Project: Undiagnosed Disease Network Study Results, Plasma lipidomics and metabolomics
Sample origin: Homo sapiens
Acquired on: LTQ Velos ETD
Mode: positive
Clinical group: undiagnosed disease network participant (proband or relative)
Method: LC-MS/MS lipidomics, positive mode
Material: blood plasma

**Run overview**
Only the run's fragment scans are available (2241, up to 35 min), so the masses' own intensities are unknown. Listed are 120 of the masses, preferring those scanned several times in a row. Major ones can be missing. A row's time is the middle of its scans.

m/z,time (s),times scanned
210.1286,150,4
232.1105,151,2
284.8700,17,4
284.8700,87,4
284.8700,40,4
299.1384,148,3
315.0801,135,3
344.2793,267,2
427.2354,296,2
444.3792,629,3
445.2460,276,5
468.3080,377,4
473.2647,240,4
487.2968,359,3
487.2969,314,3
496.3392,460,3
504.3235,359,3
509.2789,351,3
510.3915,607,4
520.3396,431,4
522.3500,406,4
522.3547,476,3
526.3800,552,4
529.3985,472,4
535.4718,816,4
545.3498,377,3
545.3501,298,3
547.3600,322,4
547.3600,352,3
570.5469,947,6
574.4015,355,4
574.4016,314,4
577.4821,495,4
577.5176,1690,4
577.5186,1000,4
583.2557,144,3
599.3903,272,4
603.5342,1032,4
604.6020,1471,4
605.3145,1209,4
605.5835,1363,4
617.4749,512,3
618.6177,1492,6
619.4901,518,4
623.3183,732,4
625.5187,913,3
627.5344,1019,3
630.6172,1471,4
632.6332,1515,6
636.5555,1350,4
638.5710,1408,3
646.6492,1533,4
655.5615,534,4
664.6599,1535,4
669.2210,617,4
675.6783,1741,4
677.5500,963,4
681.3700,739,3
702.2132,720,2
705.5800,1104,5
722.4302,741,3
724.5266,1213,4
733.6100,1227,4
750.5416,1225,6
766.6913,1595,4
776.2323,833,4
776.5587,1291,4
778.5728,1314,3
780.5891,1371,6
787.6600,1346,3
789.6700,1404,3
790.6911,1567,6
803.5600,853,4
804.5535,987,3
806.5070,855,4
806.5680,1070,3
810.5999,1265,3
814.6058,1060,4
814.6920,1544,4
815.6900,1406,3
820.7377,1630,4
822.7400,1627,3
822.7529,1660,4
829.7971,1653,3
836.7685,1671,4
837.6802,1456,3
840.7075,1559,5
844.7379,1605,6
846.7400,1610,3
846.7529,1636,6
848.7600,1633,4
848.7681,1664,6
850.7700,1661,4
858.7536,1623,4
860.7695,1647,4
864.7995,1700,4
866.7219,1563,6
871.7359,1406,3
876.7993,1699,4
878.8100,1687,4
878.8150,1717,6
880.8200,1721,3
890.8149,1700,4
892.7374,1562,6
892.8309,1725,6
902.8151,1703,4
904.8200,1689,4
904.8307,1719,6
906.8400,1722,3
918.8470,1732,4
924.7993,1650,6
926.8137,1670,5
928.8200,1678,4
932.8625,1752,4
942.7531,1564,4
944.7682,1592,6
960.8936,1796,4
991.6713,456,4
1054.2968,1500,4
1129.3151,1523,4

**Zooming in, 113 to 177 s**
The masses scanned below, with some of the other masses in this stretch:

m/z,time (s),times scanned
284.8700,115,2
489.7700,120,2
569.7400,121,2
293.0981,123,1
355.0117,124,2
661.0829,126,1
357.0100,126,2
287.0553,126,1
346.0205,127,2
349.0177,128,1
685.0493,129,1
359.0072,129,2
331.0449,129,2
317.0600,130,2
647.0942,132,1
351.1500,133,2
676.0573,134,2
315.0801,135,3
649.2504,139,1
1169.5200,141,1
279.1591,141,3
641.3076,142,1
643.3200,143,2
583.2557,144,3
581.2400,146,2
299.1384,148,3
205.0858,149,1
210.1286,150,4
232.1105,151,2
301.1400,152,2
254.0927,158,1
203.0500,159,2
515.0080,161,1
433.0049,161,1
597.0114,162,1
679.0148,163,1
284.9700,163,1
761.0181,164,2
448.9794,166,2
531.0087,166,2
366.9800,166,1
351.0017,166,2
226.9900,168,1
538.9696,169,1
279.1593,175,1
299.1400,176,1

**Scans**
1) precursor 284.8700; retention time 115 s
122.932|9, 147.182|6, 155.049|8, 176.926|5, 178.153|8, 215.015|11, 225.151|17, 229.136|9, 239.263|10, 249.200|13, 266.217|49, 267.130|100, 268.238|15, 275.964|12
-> Likely inorganic or metal-containing ion. A better scan would help confirm this. Confidence 0.78.

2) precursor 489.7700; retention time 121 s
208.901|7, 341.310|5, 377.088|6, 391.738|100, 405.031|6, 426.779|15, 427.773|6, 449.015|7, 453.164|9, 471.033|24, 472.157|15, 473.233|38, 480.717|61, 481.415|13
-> Likely inorganic or metal-containing ion. A better scan would help confirm this. Confidence 0.78.

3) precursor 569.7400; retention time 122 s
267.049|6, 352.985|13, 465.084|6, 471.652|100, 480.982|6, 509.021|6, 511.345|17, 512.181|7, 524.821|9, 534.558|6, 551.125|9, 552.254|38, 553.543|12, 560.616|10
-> Likely inorganic or metal-containing ion. A better scan would help confirm this. Confidence 0.78.

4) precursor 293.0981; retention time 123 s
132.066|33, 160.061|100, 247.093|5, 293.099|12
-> Fragments: 160.061 C6H10NO4+, 132.066 C5H10NO3+. EDTA, O=C(O)CN(CCN(CC(=O)O)CC(=O)O)CC(=O)O; C10H16N2O8, [M+H]+. No standard was run. Confidence 0.94.
Candidates for C10H16N2O8 [M+H]+, with the chance of each:
  0.94 EDTA, O=C(O)CN(CCN(CC(=O)O)CC(=O)O)CC(=O)O
  0.06 something else

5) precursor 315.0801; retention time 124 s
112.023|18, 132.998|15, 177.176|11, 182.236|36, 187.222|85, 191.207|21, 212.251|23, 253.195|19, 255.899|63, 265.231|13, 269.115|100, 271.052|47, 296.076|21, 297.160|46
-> Composition C10H16N2NaO8+; not identified further. This ion alone may not settle the call. Some main peaks are unassigned, so the spectrum may be mixed.

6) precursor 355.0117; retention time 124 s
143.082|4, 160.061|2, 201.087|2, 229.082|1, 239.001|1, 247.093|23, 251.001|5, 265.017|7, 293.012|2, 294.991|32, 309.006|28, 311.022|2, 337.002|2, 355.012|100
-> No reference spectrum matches. No confident formula. Losses from the precursor: CH2O2 to 309.006, C2H4O2 to 294.991. Fragments with one fitting formula: 143.082 C6H11N2O2+.

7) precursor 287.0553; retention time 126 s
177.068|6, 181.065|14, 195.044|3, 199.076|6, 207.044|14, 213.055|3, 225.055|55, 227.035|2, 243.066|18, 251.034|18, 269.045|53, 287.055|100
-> Assigned ions: 269.045 C15H9O5+, 243.066 C14H11O4+, 225.055 C14H9O3+. The ion is best explained as C15H11O6+.

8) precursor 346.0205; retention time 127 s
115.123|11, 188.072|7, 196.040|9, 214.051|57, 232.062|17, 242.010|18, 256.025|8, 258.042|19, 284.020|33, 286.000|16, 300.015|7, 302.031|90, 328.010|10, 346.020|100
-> Likely metal adduct ion. Confidence 0.65.

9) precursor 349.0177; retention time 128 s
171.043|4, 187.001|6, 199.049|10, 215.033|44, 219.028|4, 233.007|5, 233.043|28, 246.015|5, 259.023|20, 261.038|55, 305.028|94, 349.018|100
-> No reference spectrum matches. Ranked ion formulas (unconfirmed): C9H10N4O9P+, score 0.30. Losses from the precursor: CO2 to 305.028.

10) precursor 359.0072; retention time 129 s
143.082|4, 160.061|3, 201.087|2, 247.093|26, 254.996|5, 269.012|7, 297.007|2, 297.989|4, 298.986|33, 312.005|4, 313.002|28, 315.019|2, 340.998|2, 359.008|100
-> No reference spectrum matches. No confident formula. Losses from the precursor: CH2O2 to 313.002, C2H4O2 to 298.986. Fragments with one fitting formula: 143.082 C6H11N2O2+.

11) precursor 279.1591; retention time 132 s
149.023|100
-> C16H23O4+; most likely C16H22O4 as [M+H]+. No structure assigned. Confidence 0.86. Class: Benzene and substituted derivatives.
Candidates for C16H22O4 [M+H]+, with the chance of each:
  0.29 Dibutyl phthalate, CCCCOC(=O)c1ccccc1C(=O)OCCCC
  0.06 Diisobutyl phthalate, CC(C)COC(=O)c1ccccc1C(=O)OCC(C)C
  0.05 Octyl hydrogen phthalate, CCCCCCCCOC(=O)c1ccccc1C(=O)O
  0.60 something else

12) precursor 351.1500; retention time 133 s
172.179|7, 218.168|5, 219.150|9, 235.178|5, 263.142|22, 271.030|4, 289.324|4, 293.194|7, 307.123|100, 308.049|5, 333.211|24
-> Assigned ions: 307.123 C19H16FN2O+, 263.142 C19H19O+. Best ion formula, uncertain: C21H20FN2O2+. Confidence 0.66.

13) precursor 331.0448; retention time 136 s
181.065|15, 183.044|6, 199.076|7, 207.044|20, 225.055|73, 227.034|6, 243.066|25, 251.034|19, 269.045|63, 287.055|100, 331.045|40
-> Peaks explained: 287.055 C15H11O6+, 269.045 C15H9O5+, 243.066 C14H11O4+, 225.055 C14H9O3+. Formula only (level 4): ion C16H11O8+; adduct uncertain.

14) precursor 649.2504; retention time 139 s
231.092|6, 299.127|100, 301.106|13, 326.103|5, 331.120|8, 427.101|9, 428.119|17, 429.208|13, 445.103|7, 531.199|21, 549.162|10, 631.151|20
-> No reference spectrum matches. Ranked ion formulas (unconfirmed): C33H37N4O10+, score 0.10.

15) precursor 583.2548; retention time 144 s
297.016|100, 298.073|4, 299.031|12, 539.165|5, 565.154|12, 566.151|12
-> Best ion formula, uncertain: C33H35N4O6+. A better scan would help confirm this.

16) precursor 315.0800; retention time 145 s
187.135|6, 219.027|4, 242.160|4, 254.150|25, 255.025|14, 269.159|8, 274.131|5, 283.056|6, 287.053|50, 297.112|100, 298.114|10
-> Best ion formula, uncertain: C10H16N2NaO8+. This ion alone may not settle the call. Some main peaks are unassigned, so the spectrum may be mixed.

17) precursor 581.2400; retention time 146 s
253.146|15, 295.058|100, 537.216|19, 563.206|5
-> Best ion formula, uncertain: C33H33N4O6+. A better scan would help confirm this.

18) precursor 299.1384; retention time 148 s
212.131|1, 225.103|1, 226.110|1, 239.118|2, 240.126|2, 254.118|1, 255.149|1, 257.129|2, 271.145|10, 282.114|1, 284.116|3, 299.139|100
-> C17H19N2O3+; most likely C17H18N2O3 as [M+H]+. No structure assigned. A better scan would help confirm this. Confidence 0.75.

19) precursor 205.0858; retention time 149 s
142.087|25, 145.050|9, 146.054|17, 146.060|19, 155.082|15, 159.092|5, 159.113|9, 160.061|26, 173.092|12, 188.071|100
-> Best ion formula, uncertain: C12H13O3+. May be an in-source fragment. Some main peaks are unassigned, so the spectrum may be mixed.

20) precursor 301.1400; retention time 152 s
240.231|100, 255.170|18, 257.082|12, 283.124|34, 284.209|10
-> Composition C16H22NaO4+; not identified further. This ion alone may not settle the call. Some main peaks are unassigned, so the spectrum may be mixed.

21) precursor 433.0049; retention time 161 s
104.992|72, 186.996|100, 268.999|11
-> Reads as salt cluster ion (C10H15O10Na6+). Confidence 0.87.

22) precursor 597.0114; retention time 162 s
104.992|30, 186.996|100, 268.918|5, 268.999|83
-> Reads as salt cluster ion (C14H21O14Na8+). Confidence 0.94.

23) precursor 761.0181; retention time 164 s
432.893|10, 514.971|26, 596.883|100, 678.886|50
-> Reads as salt cluster ion (C18H27O18Na10+). A better scan would help confirm this. Confidence 0.84.

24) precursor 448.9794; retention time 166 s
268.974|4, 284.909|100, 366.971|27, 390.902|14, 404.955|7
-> Likely inorganic or metal-containing ion. A better scan would help confirm this. Confidence 0.77.

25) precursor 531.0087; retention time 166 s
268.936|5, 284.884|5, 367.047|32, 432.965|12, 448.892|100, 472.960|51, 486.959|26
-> Likely inorganic or metal-containing ion. Confidence 0.65.

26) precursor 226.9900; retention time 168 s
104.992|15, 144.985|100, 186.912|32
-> Likely inorganic or metal-containing ion. Confidence 0.80.

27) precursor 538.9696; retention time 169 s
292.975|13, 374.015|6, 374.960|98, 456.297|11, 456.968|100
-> Likely inorganic or metal-containing ion. A better scan would help confirm this. Confidence 0.56.

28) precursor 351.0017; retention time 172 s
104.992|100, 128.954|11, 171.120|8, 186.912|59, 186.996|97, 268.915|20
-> Reads as salt cluster ion (C8H12O8Na5+). Confidence 0.97.

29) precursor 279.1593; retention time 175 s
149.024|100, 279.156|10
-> C16H23O4+; most likely C16H22O4 as [M+H]+. No structure assigned. Confidence 0.72. Class: Benzene and substituted derivatives.
Candidates for C16H22O4 [M+H]+, with the chance of each:
  0.27 Dibutyl phthalate, CCCCOC(=O)c1ccccc1C(=O)OCCCC
  0.04 Diisobutyl phthalate, CC(C)COC(=O)c1ccccc1C(=O)OCC(C)C
  0.04 Octyl hydrogen phthalate, CCCCCCCCOC(=O)c1ccccc1C(=O)O
  0.65 something else

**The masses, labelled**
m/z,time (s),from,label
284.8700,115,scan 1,probably an inorganic or metal-containing ion
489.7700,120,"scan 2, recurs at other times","probably an inorganic or metal-containing ion (perhaps background, or a peak's tail)"
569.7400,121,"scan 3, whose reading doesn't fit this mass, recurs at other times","unassigned (perhaps background, or a peak's tail)"
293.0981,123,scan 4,"EDTA, C10H16N2O8 [M+H]+, usually a lab contaminant"
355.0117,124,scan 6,unassigned
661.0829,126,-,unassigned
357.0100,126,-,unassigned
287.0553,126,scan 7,C15H11O6+
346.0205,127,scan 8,probably a metal adduct ion
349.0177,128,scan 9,unassigned
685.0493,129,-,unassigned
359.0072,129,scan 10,unassigned
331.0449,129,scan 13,C16H11O8+
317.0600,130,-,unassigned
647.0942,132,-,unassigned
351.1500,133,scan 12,tentatively C21H20FN2O2+
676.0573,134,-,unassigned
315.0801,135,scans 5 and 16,probably C10H16N2NaO8+ (the spectrum may be mixed)
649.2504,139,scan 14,unassigned
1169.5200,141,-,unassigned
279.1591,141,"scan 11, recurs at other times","probably C16H22O4 [M+H]+ (perhaps background, or a peak's tail)"
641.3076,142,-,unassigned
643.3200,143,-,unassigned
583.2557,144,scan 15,tentatively C33H35N4O6+
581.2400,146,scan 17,tentatively C33H33N4O6+
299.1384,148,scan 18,probably C17H18N2O3 [M+H]+
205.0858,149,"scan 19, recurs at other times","tentatively C12H13O3+ (the spectrum may be mixed) (perhaps background, or a peak's tail)"
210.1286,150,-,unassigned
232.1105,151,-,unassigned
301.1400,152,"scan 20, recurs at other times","probably C16H22NaO4+ (the spectrum may be mixed) (perhaps background, or a peak's tail)"
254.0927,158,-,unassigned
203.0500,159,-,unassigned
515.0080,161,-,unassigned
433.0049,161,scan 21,probably a salt cluster ion
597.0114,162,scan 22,probably a salt cluster ion
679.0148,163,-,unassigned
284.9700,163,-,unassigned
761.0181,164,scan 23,probably a salt cluster ion
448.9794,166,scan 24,probably an inorganic or metal-containing ion
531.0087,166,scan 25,probably an inorganic or metal-containing ion
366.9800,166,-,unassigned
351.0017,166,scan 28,probably a salt cluster ion
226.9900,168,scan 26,probably an inorganic or metal-containing ion
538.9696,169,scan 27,probably an inorganic or metal-containing ion
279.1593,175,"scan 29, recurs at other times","probably C16H22O4 [M+H]+ (perhaps background, or a peak's tail)"
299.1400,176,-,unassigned